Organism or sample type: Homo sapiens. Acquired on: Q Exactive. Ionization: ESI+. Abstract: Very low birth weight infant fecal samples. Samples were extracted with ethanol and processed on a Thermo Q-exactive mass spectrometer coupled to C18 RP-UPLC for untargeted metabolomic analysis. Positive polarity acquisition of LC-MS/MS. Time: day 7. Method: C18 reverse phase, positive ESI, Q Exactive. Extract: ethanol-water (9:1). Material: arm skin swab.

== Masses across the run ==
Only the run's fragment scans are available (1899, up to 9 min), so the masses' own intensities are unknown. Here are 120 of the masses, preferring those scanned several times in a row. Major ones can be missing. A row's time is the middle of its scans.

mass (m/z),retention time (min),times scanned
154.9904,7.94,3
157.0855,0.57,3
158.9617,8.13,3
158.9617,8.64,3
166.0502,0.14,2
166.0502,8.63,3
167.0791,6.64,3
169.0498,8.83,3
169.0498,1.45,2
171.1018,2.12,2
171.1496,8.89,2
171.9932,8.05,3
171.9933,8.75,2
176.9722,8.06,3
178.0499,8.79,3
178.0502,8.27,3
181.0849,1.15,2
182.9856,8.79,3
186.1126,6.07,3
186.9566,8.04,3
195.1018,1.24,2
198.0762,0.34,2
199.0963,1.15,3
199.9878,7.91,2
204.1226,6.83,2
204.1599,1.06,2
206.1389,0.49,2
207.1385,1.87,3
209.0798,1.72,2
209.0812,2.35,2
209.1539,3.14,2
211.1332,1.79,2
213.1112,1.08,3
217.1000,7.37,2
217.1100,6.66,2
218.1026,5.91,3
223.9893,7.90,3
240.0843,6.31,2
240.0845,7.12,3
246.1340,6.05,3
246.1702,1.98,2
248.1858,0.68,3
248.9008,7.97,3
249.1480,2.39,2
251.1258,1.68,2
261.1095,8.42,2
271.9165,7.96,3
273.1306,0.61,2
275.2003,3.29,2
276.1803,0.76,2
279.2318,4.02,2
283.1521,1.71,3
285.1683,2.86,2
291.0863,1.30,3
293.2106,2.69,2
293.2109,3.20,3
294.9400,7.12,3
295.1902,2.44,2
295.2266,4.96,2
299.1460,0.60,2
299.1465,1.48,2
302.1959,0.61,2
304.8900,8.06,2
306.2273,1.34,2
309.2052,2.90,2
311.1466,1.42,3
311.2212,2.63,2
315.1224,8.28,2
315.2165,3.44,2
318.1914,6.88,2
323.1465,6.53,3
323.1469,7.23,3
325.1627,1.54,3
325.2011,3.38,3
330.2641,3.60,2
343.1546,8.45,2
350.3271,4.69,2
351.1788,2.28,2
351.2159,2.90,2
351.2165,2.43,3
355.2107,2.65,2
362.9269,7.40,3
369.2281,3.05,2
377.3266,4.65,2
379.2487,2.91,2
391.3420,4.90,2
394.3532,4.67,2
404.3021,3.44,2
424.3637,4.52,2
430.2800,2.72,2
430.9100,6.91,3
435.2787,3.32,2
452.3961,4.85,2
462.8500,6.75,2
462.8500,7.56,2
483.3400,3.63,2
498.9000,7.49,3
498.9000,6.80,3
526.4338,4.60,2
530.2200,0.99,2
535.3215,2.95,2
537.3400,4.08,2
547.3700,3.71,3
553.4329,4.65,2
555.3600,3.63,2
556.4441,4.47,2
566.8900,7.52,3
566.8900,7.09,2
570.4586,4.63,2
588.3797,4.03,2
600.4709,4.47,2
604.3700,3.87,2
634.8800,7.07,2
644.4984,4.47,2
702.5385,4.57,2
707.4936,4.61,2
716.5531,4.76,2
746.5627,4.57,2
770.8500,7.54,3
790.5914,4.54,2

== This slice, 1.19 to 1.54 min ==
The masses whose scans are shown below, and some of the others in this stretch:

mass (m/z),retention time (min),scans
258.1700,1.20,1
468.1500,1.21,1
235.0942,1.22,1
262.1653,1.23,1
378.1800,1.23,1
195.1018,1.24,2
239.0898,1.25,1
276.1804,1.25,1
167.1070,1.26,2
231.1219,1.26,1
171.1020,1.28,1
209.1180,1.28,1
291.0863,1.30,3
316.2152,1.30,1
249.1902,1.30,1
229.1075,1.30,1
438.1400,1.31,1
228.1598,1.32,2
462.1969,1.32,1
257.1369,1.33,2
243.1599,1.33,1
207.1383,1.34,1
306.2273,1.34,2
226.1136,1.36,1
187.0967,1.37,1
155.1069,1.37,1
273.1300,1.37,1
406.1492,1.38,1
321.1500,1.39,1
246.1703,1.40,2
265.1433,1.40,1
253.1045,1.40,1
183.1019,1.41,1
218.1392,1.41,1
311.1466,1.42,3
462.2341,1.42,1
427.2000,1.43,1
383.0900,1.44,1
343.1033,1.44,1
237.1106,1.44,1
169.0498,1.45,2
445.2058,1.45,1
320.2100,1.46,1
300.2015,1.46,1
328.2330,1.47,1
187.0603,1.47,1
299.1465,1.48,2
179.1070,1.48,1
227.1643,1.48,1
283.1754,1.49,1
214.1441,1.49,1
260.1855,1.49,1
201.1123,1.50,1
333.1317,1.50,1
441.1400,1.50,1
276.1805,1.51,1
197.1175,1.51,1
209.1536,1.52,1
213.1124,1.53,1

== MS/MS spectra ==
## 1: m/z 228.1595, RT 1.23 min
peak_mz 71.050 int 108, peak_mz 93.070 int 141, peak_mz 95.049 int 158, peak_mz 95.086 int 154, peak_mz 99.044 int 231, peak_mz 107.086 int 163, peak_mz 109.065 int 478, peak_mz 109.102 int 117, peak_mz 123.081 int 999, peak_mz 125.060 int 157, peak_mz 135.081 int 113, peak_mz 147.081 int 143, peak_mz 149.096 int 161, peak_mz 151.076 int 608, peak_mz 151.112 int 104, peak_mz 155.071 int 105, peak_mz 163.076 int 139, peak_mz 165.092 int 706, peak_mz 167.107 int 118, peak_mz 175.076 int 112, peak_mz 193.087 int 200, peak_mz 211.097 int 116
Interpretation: Likely formula C12H18O3 ([M+NH4]+, ion C12H22NO3+). Confidence 0.93.
Peak assignments:
  m/z 167.107 C10H15O2+
  m/z 165.092 C10H13O2+
  m/z 155.071 C8H11O3+
  m/z 151.112 C10H15O+
  m/z 151.076 C9H11O2+
  m/z 147.081 C10H11O+
  m/z 125.060 C7H9O2+
  m/z 109.102 C8H13+
  m/z 109.065 C7H9O+
  m/z 107.086 C8H11+
  m/z 99.044 C5H7O2+
  m/z 95.086 C7H11+
  m/z 95.049 C6H7O+
  m/z 93.070 C7H9+
  m/z 71.050 C4H7O+

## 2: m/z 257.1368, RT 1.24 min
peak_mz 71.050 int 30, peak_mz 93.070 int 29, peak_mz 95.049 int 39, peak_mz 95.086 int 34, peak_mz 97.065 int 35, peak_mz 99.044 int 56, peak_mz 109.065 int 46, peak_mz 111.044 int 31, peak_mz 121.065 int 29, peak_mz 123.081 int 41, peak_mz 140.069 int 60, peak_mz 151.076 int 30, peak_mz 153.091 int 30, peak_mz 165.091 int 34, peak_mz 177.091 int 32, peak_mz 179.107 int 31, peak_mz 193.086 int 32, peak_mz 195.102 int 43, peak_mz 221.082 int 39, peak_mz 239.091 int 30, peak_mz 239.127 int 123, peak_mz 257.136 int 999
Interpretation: Ion formula C13H21O5+; adduct and structure open. Another ion of the same compound would help confirm this. Confidence 0.94.
Peak assignments:
  m/z 257.136 C13H21O5+ precursor
  m/z 239.127 C13H19O4+
  m/z 195.102 C11H15O3+
  m/z 193.086 C11H13O3+
  m/z 179.107 C11H15O2+
  m/z 177.091 C11H13O2+
  m/z 165.091 C10H13O2+
  m/z 153.091 C9H13O2+
  m/z 151.076 C9H11O2+
  m/z 121.065 C8H9O+
  m/z 111.044 C6H7O2+
  m/z 109.065 C7H9O+
  m/z 99.044 C5H7O2+
  m/z 97.065 C6H9O+
  m/z 95.086 C7H11+
  m/z 95.049 C6H7O+
  m/z 93.070 C7H9+
  m/z 71.050 C4H7O+

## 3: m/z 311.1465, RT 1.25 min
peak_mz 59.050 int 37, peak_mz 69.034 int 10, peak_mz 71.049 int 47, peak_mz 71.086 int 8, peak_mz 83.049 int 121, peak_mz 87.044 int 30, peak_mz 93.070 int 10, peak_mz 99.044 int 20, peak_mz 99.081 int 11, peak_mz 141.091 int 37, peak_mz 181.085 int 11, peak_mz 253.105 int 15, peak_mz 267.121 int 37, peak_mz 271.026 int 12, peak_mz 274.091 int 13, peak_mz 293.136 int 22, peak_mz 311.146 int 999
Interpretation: Best ion formula, uncertain: C14H24NaO6+. Confidence 0.64.
Peak assignments:
  m/z 311.146 C14H24NaO6+ precursor
  m/z 293.136 C14H22NaO5+
  m/z 141.091 C8H13O2+
  m/z 99.081 C6H11O+
  m/z 99.044 C5H7O2+
  m/z 93.070 C7H9+
  m/z 87.044 C4H7O2+
  m/z 83.049 C5H7O+
  m/z 71.086 C5H11+
  m/z 71.049 C4H7O+
  m/z 69.034 C4H5O+
  m/z 59.050 C3H7O+
Structure candidates for C14H24O6 [M+Na]+, most likely first:
  oscr#13, CC1OC(OCCCCCC=CC(=O)O)C(O)CC1O (11%)
  ascr#13, CC(CCCC=CC(=O)O)OC1OC(C)C(O)CC1O (4%)
  not listed (85%)

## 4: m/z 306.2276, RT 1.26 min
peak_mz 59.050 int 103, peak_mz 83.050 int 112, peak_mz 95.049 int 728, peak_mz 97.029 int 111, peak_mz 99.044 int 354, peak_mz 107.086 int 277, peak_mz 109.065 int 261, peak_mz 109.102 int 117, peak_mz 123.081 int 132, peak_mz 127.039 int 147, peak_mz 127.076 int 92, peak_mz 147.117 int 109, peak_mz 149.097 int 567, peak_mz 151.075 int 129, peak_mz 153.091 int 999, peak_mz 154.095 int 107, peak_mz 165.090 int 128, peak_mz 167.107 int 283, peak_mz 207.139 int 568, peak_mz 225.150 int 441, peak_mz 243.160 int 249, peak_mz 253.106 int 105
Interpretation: Best ion formula, uncertain: C15H32NO5+. Another ion of the same compound would help confirm this. Confidence 0.70.
Peak assignments:
  m/z 243.160 C13H23O4+
  m/z 225.150 C13H21O3+
  m/z 207.139 C13H19O2+
  m/z 167.107 C10H15O2+
  m/z 165.090 C10H13O2+
  m/z 153.091 C9H13O2+
  m/z 151.075 C9H11O2+
  m/z 147.117 C11H15+
  m/z 127.076 C7H11O2+
  m/z 127.039 C6H7O3+
  m/z 109.102 C8H13+
  m/z 109.065 C7H9O+
  m/z 107.086 C8H11+
  m/z 99.044 C5H7O2+
  m/z 97.029 C5H5O2+
  m/z 95.049 C6H7O+
  m/z 83.050 C5H7O+
  m/z 59.050 C3H7O+

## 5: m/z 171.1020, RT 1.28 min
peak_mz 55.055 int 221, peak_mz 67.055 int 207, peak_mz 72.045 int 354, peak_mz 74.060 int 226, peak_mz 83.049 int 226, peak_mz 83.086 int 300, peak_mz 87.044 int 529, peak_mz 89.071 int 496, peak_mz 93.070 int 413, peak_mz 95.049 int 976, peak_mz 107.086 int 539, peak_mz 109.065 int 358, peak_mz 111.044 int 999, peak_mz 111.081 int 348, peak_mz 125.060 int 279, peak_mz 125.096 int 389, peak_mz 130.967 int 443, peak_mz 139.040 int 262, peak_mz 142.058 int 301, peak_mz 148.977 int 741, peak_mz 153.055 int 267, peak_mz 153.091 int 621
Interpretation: Likely formula C9H14O3 ([M+H]+, ion C9H15O3+). Confidence 0.96.
Peak assignments:
  m/z 153.091 C9H13O2+
  m/z 125.060 C7H9O2+
  m/z 111.081 C7H11O+
  m/z 111.044 C6H7O2+
  m/z 109.065 C7H9O+
  m/z 107.086 C8H11+
  m/z 95.049 C6H7O+
  m/z 93.070 C7H9+
  m/z 87.044 C4H7O2+
  m/z 83.086 C6H11+
  m/z 83.049 C5H7O+
  m/z 67.055 C5H7+
  m/z 55.055 C4H7+

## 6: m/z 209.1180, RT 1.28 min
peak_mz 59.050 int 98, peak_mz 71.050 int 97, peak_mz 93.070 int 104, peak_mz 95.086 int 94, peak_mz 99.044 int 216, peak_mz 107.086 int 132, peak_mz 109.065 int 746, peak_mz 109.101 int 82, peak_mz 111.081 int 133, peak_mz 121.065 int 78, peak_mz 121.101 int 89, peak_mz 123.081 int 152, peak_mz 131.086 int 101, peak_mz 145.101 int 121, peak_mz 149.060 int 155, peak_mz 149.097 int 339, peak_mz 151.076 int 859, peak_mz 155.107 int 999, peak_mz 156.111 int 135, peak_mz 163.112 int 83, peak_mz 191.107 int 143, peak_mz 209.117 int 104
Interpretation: Ion formula C12H17O3+; adduct and structure open. Confidence 1.00.
Peak assignments:
  m/z 209.117 C12H17O3+ precursor
  m/z 191.107 C12H15O2+
  m/z 163.112 C11H15O+
  m/z 155.107 C9H15O2+
  m/z 151.076 C9H11O2+
  m/z 149.060 C9H9O2+
  m/z 145.101 C11H13+
  m/z 131.086 C10H11+
  m/z 121.065 C8H9O+
  m/z 111.081 C7H11O+
  m/z 109.101 C8H13+
  m/z 109.065 C7H9O+
  m/z 107.086 C8H11+
  m/z 99.044 C5H7O2+
  m/z 95.086 C7H11+
  m/z 93.070 C7H9+
  m/z 71.050 C4H7O+
  m/z 59.050 C3H7O+

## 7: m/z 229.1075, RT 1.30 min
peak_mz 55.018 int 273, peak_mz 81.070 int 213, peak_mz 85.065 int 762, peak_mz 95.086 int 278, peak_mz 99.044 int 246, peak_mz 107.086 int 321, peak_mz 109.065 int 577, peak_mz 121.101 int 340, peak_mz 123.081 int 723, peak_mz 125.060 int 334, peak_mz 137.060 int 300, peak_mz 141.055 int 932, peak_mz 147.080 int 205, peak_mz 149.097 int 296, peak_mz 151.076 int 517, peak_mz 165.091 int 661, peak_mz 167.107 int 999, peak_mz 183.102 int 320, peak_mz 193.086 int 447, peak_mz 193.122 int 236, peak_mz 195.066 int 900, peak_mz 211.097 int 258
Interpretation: Best ion formula, uncertain: C11H17O5+. Confidence 0.82.
Peak assignments:
  m/z 211.097 C11H15O4+
  m/z 195.066 C10H11O4+
  m/z 193.086 C11H13O3+
  m/z 183.102 C10H15O3+
  m/z 167.107 C10H15O2+
  m/z 165.091 C10H13O2+
  m/z 151.076 C9H11O2+
  m/z 147.080 C10H11O+
  m/z 141.055 C7H9O3+
  m/z 137.060 C8H9O2+
  m/z 125.060 C7H9O2+
  m/z 109.065 C7H9O+
  m/z 107.086 C8H11+
  m/z 99.044 C5H7O2+
  m/z 95.086 C7H11+
  m/z 85.065 C5H9O+
  m/z 81.070 C6H9+
  m/z 55.018 C3H3O+

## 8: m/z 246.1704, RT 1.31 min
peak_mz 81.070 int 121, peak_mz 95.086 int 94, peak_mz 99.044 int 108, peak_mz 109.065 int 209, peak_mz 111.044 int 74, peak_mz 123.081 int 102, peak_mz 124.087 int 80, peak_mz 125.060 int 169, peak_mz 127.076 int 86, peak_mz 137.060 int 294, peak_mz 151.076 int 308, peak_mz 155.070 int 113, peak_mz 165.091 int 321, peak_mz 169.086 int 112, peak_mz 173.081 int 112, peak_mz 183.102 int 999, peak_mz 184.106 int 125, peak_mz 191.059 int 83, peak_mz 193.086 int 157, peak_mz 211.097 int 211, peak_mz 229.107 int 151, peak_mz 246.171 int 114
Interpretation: Best ion formula, uncertain: C12H24NO4+. Confidence 0.88.
Peak assignments:
  m/z 246.171 C12H24NO4+ precursor
  m/z 183.102 C10H15O3+
  m/z 173.081 C8H13O4+
  m/z 169.086 C9H13O3+
  m/z 165.091 C10H13O2+
  m/z 151.076 C9H11O2+
  m/z 127.076 C7H11O2+
  m/z 125.060 C7H9O2+
  m/z 111.044 C6H7O2+
  m/z 109.065 C7H9O+
  m/z 99.044 C5H7O2+
  m/z 95.086 C7H11+
  m/z 81.070 C6H9+

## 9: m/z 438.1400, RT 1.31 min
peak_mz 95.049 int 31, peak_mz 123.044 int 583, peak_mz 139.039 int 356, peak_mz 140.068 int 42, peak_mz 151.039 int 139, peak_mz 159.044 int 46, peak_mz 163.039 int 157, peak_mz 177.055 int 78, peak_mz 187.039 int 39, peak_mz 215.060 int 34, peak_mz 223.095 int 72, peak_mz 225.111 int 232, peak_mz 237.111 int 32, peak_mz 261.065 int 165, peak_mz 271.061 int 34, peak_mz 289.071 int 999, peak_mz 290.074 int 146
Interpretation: Likely formula C20H20O10 ([M+NH4]+, ion C20H24NO10+). Confidence 0.96.
Peak assignments:
  m/z 289.071 C15H13O6+
  m/z 225.111 C12H17O4+
  m/z 223.095 C12H15O4+
  m/z 177.055 C10H9O3+
  m/z 163.039 C9H7O3+
  m/z 159.044 C10H7O2+
  m/z 151.039 C8H7O3+
  m/z 139.039 C7H7O3+
  m/z 123.044 C7H7O2+

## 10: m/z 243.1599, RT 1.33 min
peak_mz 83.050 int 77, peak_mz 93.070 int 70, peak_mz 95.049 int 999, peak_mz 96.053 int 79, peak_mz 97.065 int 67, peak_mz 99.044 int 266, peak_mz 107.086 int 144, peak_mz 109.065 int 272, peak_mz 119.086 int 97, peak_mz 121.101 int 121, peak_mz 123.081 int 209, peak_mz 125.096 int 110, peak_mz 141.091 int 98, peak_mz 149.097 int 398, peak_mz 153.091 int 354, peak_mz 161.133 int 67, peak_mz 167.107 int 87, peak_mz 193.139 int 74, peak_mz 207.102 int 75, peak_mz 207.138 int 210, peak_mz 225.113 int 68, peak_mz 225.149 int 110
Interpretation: Likely formula C13H22O4 ([M+H]+, ion C13H23O4+). Confidence 0.91.
Peak assignments:
  m/z 225.149 C13H21O3+
  m/z 207.138 C13H19O2+
  m/z 167.107 C10H15O2+
  m/z 161.133 C12H17+
  m/z 153.091 C9H13O2+
  m/z 141.091 C8H13O2+
  m/z 119.086 C9H11+
  m/z 109.065 C7H9O+
  m/z 107.086 C8H11+
  m/z 99.044 C5H7O2+
  m/z 97.065 C6H9O+
  m/z 95.049 C6H7O+
  m/z 93.070 C7H9+
  m/z 83.050 C5H7O+

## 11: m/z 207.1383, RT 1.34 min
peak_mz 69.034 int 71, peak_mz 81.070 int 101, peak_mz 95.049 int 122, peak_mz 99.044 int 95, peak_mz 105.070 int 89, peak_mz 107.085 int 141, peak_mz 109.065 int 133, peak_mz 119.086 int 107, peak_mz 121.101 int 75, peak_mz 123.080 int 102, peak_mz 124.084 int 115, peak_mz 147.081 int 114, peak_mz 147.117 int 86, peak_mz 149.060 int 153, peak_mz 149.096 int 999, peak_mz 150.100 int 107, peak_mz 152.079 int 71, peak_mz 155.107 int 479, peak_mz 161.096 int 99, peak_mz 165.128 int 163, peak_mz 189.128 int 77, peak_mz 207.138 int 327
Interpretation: Likely formula C13H18O2 ([M+H]+, ion C13H19O2+). Confidence 0.92.
Peak assignments:
  m/z 207.138 C13H19O2+ precursor
  m/z 189.128 C13H17O+
  m/z 165.128 C11H17O+
  m/z 161.096 C11H13O+
  m/z 155.107 C9H15O2+
  m/z 149.060 C9H9O2+
  m/z 147.117 C11H15+
  m/z 147.081 C10H11O+
  m/z 119.086 C9H11+
  m/z 109.065 C7H9O+
  m/z 107.085 C8H11+
  m/z 105.070 C8H9+
  m/z 99.044 C5H7O2+
  m/z 95.049 C6H7O+
  m/z 81.070 C6H9+
  m/z 69.034 C4H5O+

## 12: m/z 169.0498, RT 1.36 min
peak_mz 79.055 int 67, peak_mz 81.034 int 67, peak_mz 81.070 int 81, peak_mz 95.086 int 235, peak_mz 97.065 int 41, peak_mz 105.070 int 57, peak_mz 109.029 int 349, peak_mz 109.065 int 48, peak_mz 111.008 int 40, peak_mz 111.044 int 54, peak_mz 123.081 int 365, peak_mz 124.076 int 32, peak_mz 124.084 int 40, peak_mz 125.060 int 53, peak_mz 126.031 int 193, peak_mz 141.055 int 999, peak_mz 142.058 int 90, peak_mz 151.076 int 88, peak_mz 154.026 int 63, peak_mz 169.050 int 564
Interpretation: Likely formula C8H8O4 ([M+H]+, ion C8H9O4+). Confidence 0.97.
Peak assignments:
  m/z 169.050 C8H9O4+ precursor
  m/z 141.055 C7H9O3+
  m/z 125.060 C7H9O2+
  m/z 111.044 C6H7O2+
  m/z 109.029 C6H5O2+
  m/z 97.065 C6H9O+
  m/z 81.070 C6H9+
  m/z 81.034 C5H5O+
  m/z 79.055 C6H7+
Structure candidates for C8H8O4 [M+H]+, most likely first:
  2,6-Dimethoxyquinone, COC1=CC(=O)C=C(OC)C1=O (18%)
  2,5-Dimethoxy-1,4-benzoquinone, COC1=CC(=O)C(OC)=CC1=O (14%)
  4,5-dimethoxycyclohexa-3,5-diene-1,2-dione, COC1=CC(=O)C(=O)C=C1OC (5%)
  3,5-dimethoxycyclohexa-3,5-diene-1,2-dione, COC1=CC(=O)C(=O)C(OC)=C1 (4%)
  not listed (59%)

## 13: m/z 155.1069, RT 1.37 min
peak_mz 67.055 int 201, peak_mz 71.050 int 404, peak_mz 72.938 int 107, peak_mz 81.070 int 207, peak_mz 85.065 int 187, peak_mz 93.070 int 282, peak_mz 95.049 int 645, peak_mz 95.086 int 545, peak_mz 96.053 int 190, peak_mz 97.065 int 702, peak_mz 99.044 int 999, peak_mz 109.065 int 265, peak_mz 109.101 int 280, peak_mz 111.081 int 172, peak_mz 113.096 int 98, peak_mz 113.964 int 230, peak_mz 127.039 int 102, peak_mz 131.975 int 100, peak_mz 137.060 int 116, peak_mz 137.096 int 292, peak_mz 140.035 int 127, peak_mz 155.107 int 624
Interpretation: Ion formula C9H15O2+; adduct and structure open. Confidence 1.00.
Peak assignments:
  m/z 155.107 C9H15O2+ precursor
  m/z 137.096 C9H13O+
  m/z 113.096 C7H13O+
  m/z 111.081 C7H11O+
  m/z 109.101 C8H13+
  m/z 109.065 C7H9O+
  m/z 99.044 C5H7O2+
  m/z 97.065 C6H9O+
  m/z 95.086 C7H11+
  m/z 95.049 C6H7O+
  m/z 93.070 C7H9+
  m/z 85.065 C5H9O+
  m/z 81.070 C6H9+
  m/z 71.050 C4H7O+
  m/z 67.055 C5H7+

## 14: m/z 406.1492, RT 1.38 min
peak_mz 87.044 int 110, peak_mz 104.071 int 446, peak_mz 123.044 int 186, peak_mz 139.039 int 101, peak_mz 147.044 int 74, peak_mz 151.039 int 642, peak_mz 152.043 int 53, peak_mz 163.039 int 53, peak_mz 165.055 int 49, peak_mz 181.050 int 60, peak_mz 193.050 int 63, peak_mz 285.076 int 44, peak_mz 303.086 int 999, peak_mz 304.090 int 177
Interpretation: Likely formula C20H23NO8 ([M+H]+, ion C20H24NO8+). Confidence 0.95. Class: Flavonoids.
Peak assignments:
  m/z 303.086 C16H15O6+
  m/z 285.076 C16H13O5+
  m/z 193.050 C10H9O4+
  m/z 181.050 C9H9O4+
  m/z 165.055 C9H9O3+
  m/z 163.039 C9H7O3+
  m/z 151.039 C8H7O3+
  m/z 147.044 C9H7O2+
  m/z 139.039 C7H7O3+
  m/z 123.044 C7H7O2+
  m/z 104.071 C4H10NO2+
  m/z 87.044 C4H7O2+
Structure candidates for C20H23NO8 [M+H]+, most likely first:
  O=C(O)CCCNCc1c(O)cc(O)c2c1OC(c1ccc(O)c(O)c1)C(O)C2 (in silico) (20%)
  not listed (80%)

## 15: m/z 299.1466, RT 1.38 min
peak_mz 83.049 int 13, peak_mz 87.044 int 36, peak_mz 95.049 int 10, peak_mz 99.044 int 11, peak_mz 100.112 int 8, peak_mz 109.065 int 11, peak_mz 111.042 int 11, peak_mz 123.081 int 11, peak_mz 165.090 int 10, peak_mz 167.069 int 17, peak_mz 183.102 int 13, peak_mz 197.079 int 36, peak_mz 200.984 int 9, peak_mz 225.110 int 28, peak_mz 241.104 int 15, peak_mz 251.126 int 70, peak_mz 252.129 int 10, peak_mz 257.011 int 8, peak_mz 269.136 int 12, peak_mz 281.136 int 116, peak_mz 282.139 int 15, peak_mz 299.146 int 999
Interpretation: Likely formula C13H24O6 ([M+Na]+, ion C13H24NaO6+). This scan alone may not settle the call. Confidence 0.82.
Peak assignments:
  m/z 299.146 C13H24NaO6+ precursor
  m/z 281.136 C13H22NaO5+
  m/z 269.136 C12H22NaO5+
  m/z 251.126 C12H20NaO4+
  m/z 241.104 C10H18NaO5+
  m/z 225.110 C10H18NaO4+
  m/z 197.079 C8H14NaO4+
  m/z 183.102 C10H15O3+
  m/z 167.069 C7H12NaO3+
  m/z 111.042 C4H8NaO2+
  m/z 109.065 C7H9O+
  m/z 99.044 C5H7O2+
  m/z 95.049 C6H7O+
  m/z 87.044 C4H7O2+
  m/z 83.049 C5H7O+

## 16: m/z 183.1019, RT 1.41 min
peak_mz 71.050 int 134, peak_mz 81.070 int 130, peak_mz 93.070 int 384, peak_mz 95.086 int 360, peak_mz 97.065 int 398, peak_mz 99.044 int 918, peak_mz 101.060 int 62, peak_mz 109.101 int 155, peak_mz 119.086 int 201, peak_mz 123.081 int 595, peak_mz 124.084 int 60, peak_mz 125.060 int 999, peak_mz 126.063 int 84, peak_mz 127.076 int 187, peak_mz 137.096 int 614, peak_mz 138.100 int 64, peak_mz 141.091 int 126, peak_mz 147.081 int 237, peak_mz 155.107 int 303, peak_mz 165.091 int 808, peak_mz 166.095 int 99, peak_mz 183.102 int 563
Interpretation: Ion formula C10H15O3+; adduct and structure open. Confidence 0.92.
Peak assignments:
  m/z 183.102 C10H15O3+ precursor
  m/z 165.091 C10H13O2+
  m/z 155.107 C9H15O2+
  m/z 147.081 C10H11O+
  m/z 141.091 C8H13O2+
  m/z 137.096 C9H13O+
  m/z 127.076 C7H11O2+
  m/z 125.060 C7H9O2+
  m/z 119.086 C9H11+
  m/z 109.101 C8H13+
  m/z 101.060 C5H9O2+
  m/z 99.044 C5H7O2+
  m/z 97.065 C6H9O+
  m/z 95.086 C7H11+
  m/z 93.070 C7H9+
  m/z 81.070 C6H9+
  m/z 71.050 C4H7O+

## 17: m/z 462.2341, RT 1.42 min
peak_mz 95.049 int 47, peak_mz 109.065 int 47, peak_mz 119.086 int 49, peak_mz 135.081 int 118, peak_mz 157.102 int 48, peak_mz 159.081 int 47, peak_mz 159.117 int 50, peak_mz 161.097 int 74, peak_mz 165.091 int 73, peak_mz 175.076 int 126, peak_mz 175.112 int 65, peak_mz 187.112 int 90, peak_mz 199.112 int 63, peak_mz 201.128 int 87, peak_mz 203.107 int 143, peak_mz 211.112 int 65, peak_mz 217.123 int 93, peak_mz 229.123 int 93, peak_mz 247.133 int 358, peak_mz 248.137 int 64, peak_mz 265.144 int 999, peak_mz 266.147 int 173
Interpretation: Likely formula C21H32O10 ([M+NH4]+, ion C21H36NO10+). Confidence 0.99. Class: Prenol lipids.
Peak assignments:
  m/z 265.144 C15H21O4+
  m/z 247.133 C15H19O3+
  m/z 229.123 C15H17O2+
  m/z 217.123 C14H17O2+
  m/z 211.112 C15H15O+
  m/z 203.107 C13H15O2+
  m/z 201.128 C14H17O+
  m/z 199.112 C14H15O+
  m/z 187.112 C13H15O+
  m/z 175.112 C12H15O+
  m/z 175.076 C11H11O2+
  m/z 165.091 C10H13O2+
  m/z 161.097 C11H13O+
  m/z 159.117 C12H15+
  m/z 159.081 C11H11O+
  m/z 157.102 C12H13+
  m/z 119.086 C9H11+
  m/z 109.065 C7H9O+
  m/z 95.049 C6H7O+
Structure candidates for C21H32O10 [M+NH4]+, most likely first:
  dihydrophaseic acid 4-O-glucoside, CC(C=CC1(O)C2(C)COC1(C)CC(OC1OC(CO)C(O)C(O)C1O)C2)=CC(=O)O (28%)
  CC1C2(OC3OC(CO)C(O)C(O)C3O)CC34CC(=O)OC3(CC(O)C4C)C1(C)CO2 (5%)
  not listed (67%)

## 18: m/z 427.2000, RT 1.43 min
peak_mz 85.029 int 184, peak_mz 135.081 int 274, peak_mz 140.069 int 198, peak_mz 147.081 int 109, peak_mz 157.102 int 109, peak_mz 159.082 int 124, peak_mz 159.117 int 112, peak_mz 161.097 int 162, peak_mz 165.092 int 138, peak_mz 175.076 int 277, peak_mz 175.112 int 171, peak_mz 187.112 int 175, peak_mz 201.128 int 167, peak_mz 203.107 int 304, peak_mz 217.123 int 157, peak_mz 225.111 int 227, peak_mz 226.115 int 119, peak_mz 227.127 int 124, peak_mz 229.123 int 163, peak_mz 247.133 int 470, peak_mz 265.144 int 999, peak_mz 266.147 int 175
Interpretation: Appears at about the same time as scan 17, and the two masses fit one molecule, C21H32O10, as [M+NH4]+ there and [M+H-H2O]+ here. That would make the ion C21H31O9+.
Peak assignments:
  m/z 265.144 C15H21O4+
  m/z 247.133 C15H19O3+
  m/z 229.123 C15H17O2+
  m/z 227.127 C12H19O4+
  m/z 225.111 C12H17O4+
  m/z 217.123 C14H17O2+
  m/z 203.107 C13H15O2+
  m/z 201.128 C14H17O+
  m/z 187.112 C13H15O+
  m/z 175.112 C12H15O+
  m/z 175.076 C11H11O2+
  m/z 165.092 C10H13O2+
  m/z 161.097 C11H13O+
  m/z 159.117 C12H15+
  m/z 159.082 C11H11O+
  m/z 157.102 C12H13+
  m/z 147.081 C10H11O+
  m/z 85.029 C4H5O2+

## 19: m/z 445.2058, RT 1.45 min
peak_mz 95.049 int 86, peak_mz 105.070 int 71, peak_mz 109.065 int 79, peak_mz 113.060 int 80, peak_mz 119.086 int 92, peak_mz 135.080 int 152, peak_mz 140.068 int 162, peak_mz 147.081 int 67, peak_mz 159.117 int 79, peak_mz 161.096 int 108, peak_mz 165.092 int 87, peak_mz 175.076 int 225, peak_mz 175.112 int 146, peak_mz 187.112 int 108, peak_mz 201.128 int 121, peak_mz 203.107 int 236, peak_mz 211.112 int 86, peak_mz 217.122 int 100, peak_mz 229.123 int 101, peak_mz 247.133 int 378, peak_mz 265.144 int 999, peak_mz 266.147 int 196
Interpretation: Elutes with scan 17, and together they fit one molecule, C21H32O10, as [M+NH4]+ there and [M+H]+ here. Level 3: C21H32O10 | [M+H]+ | CC(C=CC1(O)C2(C)COC1(C)CC(OC1OC(CO)C(O)C(O)C1O)C2)=CC(=O)O or isomer. Class: Lipids and lipid-like molecules / Prenol lipids.
Peak assignments:
  m/z 265.144 C15H21O4+
  m/z 247.133 C15H19O3+
  m/z 229.123 C15H17O2+
  m/z 217.122 C14H17O2+
  m/z 211.112 C15H15O+
  m/z 201.128 C14H17O+
  m/z 187.112 C13H15O+
  m/z 175.076 C11H11O2+
  m/z 161.096 C11H13O+
  m/z 159.117 C12H15+
  m/z 147.081 C10H11O+
  m/z 119.086 C9H11+
  m/z 109.065 C7H9O+
  m/z 105.070 C8H9+
  m/z 95.049 C6H7O+

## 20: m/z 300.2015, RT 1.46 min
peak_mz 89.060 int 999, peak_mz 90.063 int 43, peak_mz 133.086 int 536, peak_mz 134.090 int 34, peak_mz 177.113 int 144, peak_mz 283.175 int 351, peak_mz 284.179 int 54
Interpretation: Best structure, with high confidence: Hexaethylene glycol, OCCOCCOCCOCCOCCOCCO (C12H26O7, [M+NH4]+). Confidence 0.94. Class: Organooxygen compounds.
Peak assignments:
  m/z 283.175 C12H27O7+
  m/z 89.060 C4H9O2+ (piece *CCOCCO)
Structure candidates for C12H26O7 [M+NH4]+, most likely first:
  Hexaethylene glycol, OCCOCCOCCOCCOCCOCCO (94%)
  not listed (6%)

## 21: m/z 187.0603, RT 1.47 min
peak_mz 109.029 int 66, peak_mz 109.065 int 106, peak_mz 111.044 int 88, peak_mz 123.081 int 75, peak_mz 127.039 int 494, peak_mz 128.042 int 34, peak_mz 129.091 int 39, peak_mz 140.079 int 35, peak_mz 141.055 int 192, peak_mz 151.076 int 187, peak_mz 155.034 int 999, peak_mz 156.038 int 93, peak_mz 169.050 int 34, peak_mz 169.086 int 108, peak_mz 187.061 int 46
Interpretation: Likely formula C8H10O5 ([M+H]+, ion C8H11O5+). Confidence 0.96.
Peak assignments:
  m/z 187.061 C8H11O5+ precursor
  m/z 155.034 C7H7O4+
  m/z 141.055 C7H9O3+
  m/z 127.039 C6H7O3+
  m/z 111.044 C6H7O2+
  m/z 109.065 C7H9O+
  m/z 109.029 C6H5O2+
Structure candidates for C8H10O5 [M+H]+, most likely first:
  5,6-dimethoxybenzene-1,2,4-triol, COc1c(O)cc(O)c(O)c1OC (8%)
  3,6-dimethoxybenzene-1,2,4-triol, COc1cc(O)c(OC)c(O)c1O (in silico) (7%)
  2,4-dimethoxybenzene-1,3,5-triol, COc1c(O)cc(O)c(OC)c1O (4%)
  4R-Talactone B, COC(=O)CC1=C(O)C(=O)OC1C (4%)
  not listed (77%)

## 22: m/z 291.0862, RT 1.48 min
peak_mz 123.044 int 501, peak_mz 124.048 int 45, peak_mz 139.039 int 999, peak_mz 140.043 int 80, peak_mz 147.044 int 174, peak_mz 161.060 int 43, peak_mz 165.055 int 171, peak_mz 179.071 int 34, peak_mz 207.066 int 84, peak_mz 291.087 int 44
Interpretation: [M+H]+ of epicatechin (C15H14O6); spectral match. c1(O)cc(O)c2c(c1)OC(c1ccc(O)c(O)c1)C(O)C2 The isomer 3`,4,4`,5,7-Pentahydroxyflavan (Oc1cc(O)c2c(c1)OC(c1ccc(O)c(O)c1)CC2O) fits about as well. (Flavonoids).
Peak assignments:
  m/z 291.087 C15H15O6+ precursor
  m/z 207.066 C11H11O4+
  m/z 179.071 C10H11O3+
  m/z 165.055 C9H9O3+
  m/z 161.060 C10H9O2+
  m/z 147.044 C9H7O2+
  m/z 139.039 C7H7O3+
  m/z 123.044 C7H7O2+

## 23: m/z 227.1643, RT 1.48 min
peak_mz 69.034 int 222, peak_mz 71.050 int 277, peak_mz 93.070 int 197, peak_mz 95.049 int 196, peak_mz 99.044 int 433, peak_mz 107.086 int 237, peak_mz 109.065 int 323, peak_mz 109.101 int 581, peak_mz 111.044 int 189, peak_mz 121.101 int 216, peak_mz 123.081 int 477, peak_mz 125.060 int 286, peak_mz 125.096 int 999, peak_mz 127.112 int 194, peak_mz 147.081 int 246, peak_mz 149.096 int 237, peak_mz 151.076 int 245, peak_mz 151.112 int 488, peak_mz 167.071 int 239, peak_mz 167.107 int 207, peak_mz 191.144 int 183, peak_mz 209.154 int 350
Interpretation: Likely formula C13H22O3 ([M+H]+, ion C13H23O3+). Confidence 0.99.
Peak assignments:
  m/z 209.154 C13H21O2+
  m/z 191.144 C13H19O+
  m/z 167.107 C10H15O2+
  m/z 151.112 C10H15O+
  m/z 147.081 C10H11O+
  m/z 127.112 C8H15O+
  m/z 125.060 C7H9O2+
  m/z 111.044 C6H7O2+
  m/z 109.101 C8H13+
  m/z 109.065 C7H9O+
  m/z 107.086 C8H11+
  m/z 99.044 C5H7O2+
  m/z 95.049 C6H7O+
  m/z 93.070 C7H9+
  m/z 71.050 C4H7O+
  m/z 69.034 C4H5O+

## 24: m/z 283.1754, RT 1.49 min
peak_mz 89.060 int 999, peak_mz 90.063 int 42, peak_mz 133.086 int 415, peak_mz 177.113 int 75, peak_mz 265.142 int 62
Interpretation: Elutes with scan 20, and together they fit one molecule, C12H26O7, as [M+NH4]+ there and [M+H]+ here. Putatively Hexaethylene glycol (C12H26O7, [M+H]+): OCCOCCOCCOCCOCCOCCO. Class: Organic oxygen compounds > Organooxygen compounds.
Peak assignments:
  m/z 177.113 C8H17O4+ (piece *CCOCCOCCOCCO)
  m/z 89.060 C4H9O2+ (piece *CCOCCO)

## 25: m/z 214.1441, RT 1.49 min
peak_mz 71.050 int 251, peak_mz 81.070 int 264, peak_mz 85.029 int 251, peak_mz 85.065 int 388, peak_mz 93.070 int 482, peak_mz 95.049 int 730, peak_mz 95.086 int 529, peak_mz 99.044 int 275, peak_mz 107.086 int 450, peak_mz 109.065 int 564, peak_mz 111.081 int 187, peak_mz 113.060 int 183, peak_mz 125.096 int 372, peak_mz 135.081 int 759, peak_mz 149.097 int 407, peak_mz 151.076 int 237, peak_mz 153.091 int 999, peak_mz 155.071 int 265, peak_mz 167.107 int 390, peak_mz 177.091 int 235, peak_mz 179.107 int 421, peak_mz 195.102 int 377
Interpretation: Likely formula C11H16O3 ([M+NH4]+, ion C11H20NO3+). Confidence 0.95.
Peak assignments:
  m/z 179.107 C11H15O2+
  m/z 167.107 C10H15O2+
  m/z 155.071 C8H11O3+
  m/z 153.091 C9H13O2+
  m/z 151.076 C9H11O2+
  m/z 113.060 C6H9O2+
  m/z 111.081 C7H11O+
  m/z 109.065 C7H9O+
  m/z 107.086 C8H11+
  m/z 99.044 C5H7O2+
  m/z 95.086 C7H11+
  m/z 95.049 C6H7O+
  m/z 93.070 C7H9+
  m/z 85.065 C5H9O+
  m/z 85.029 C4H5O2+
  m/z 81.070 C6H9+
  m/z 71.050 C4H7O+

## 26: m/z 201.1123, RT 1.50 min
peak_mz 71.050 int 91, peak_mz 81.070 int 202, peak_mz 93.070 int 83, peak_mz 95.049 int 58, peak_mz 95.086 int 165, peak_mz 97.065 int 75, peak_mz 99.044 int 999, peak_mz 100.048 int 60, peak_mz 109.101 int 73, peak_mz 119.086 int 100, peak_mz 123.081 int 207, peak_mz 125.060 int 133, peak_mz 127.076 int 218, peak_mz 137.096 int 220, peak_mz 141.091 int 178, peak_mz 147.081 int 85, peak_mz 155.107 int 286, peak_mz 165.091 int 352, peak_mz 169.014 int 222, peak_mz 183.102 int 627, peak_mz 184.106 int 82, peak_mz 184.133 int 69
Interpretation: Ion formula C10H17O4+; adduct and structure open. Confidence 1.00.
Peak assignments:
  m/z 183.102 C10H15O3+
  m/z 165.091 C10H13O2+
  m/z 155.107 C9H15O2+
  m/z 147.081 C10H11O+
  m/z 141.091 C8H13O2+
  m/z 137.096 C9H13O+
  m/z 127.076 C7H11O2+
  m/z 125.060 C7H9O2+
  m/z 119.086 C9H11+
  m/z 109.101 C8H13+
  m/z 99.044 C5H7O2+
  m/z 97.065 C6H9O+
  m/z 95.086 C7H11+
  m/z 95.049 C6H7O+
  m/z 93.070 C7H9+
  m/z 81.070 C6H9+
  m/z 71.050 C4H7O+

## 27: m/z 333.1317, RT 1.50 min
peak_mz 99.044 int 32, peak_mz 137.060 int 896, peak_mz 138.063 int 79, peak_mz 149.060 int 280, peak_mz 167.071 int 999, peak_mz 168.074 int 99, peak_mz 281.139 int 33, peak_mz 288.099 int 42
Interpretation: Ion formula C18H21O6+; adduct and structure open. Confidence 1.00.
Peak assignments:
  m/z 167.071 C9H11O3+
  m/z 149.060 C9H9O2+
  m/z 137.060 C8H9O2+

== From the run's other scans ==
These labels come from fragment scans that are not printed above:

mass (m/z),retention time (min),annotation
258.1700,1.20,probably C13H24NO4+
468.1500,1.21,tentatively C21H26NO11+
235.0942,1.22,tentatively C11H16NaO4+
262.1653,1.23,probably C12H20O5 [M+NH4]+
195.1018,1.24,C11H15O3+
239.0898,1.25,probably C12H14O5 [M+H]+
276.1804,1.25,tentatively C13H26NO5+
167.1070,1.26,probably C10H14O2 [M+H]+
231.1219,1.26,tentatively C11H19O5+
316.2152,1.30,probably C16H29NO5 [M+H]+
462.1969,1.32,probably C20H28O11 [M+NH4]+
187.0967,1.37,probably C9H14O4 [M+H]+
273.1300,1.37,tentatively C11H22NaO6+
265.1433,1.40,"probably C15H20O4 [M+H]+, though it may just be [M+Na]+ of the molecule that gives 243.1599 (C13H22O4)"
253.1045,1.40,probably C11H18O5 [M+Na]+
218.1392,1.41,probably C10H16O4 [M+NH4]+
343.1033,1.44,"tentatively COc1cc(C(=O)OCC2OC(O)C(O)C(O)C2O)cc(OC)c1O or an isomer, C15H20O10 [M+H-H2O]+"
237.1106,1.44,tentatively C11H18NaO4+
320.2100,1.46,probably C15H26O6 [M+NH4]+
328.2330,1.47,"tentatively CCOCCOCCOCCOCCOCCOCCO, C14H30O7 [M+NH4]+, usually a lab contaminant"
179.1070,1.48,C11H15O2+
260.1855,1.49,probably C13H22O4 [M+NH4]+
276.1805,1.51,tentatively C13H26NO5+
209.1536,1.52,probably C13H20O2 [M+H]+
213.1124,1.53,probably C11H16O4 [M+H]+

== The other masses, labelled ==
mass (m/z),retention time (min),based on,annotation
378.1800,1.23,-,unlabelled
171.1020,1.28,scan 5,probably C9H14O3 [M+H]+
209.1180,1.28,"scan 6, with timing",probably [M+H-2H2O]+ of the molecule that gives 262.1653 (C12H20O5)
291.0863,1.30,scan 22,"putatively epicatechin or an isomer, C15H14O6 [M+H]+"
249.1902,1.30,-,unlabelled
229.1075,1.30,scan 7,tentatively C11H17O5+
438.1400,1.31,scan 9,probably C20H20O10 [M+NH4]+
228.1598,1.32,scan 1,probably C12H18O3 [M+NH4]+
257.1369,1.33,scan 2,probably C13H21O5+
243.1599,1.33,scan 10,probably C13H22O4 [M+H]+
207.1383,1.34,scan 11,probably C13H18O2 [M+H]+
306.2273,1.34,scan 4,tentatively C15H32NO5+
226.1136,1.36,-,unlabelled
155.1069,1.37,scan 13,C9H15O2+
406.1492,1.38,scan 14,probably C20H23NO8 [M+H]+
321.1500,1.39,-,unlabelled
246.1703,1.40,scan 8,tentatively C12H24NO4+
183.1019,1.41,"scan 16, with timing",probably [M+H-H2O]+ of the molecule that gives 218.1392 (C10H16O4)
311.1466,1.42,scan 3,tentatively C14H24NaO6+
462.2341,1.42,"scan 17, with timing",probably [M+NH4]+ of the molecule that gives 445.2058 (C21H32O10)
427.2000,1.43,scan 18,probably C21H30O9 [M+H]+
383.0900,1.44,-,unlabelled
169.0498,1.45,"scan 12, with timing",probably [M+H-H2O]+ of the molecule that gives 187.0603 (C8H10O5)
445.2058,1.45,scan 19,"tentatively CC(C=CC1(O)C2(C)COC1(C)CC(OC1OC(CO)C(O)C(O)C1O)C2)=CC(=O)O or an isomer, C21H32O10 [M+H]+"
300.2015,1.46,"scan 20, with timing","probably [M+NH4]+ of the molecule that gives 283.1754 (putatively Hexaethylene glycol), usually a lab contaminant"
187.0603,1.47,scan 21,probably C8H10O5 [M+H]+
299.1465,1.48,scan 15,probably C13H24O6 [M+Na]+
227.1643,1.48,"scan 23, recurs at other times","probably C13H22O3 [M+H]+ (perhaps background, or a peak's tail)"
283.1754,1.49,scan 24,"putatively Hexaethylene glycol, C12H26O7 [M+H]+, usually a lab contaminant"
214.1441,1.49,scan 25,probably C11H16O3 [M+NH4]+
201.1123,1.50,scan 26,C10H17O4+
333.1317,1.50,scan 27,C18H21O6+
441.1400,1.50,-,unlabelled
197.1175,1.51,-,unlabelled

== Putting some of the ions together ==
- At 1.23 min, 2 masses probably come from one molecule, C12H20O5: 262.1653 [M+NH4]+ and 209.1180 [M+H-2H2O]+.
- At 1.41 min, 2 masses probably come from one molecule, C10H16O4: 218.1392 [M+NH4]+ and 183.1019 [M+H-H2O]+.
- At 1.45 min, 2 masses probably come from one molecule, tentatively CC(C=CC1(O)C2(C)COC1(C)CC(OC1OC(CO)C(O)C(O)C1O)C2)=CC(=O)O or an isomer (C21H32O10): 445.2058 [M+H]+ and 462.2341 [M+NH4]+.
- At 1.47 min, 2 masses probably come from one molecule, C8H10O5: 187.0603 [M+H]+ and 169.0498 [M+H-H2O]+.
- At 1.49 min, 2 masses probably come from one molecule, putatively Hexaethylene glycol (C12H26O7), usually a lab contaminant: 283.1754 [M+H]+ and 300.2015 [M+NH4]+.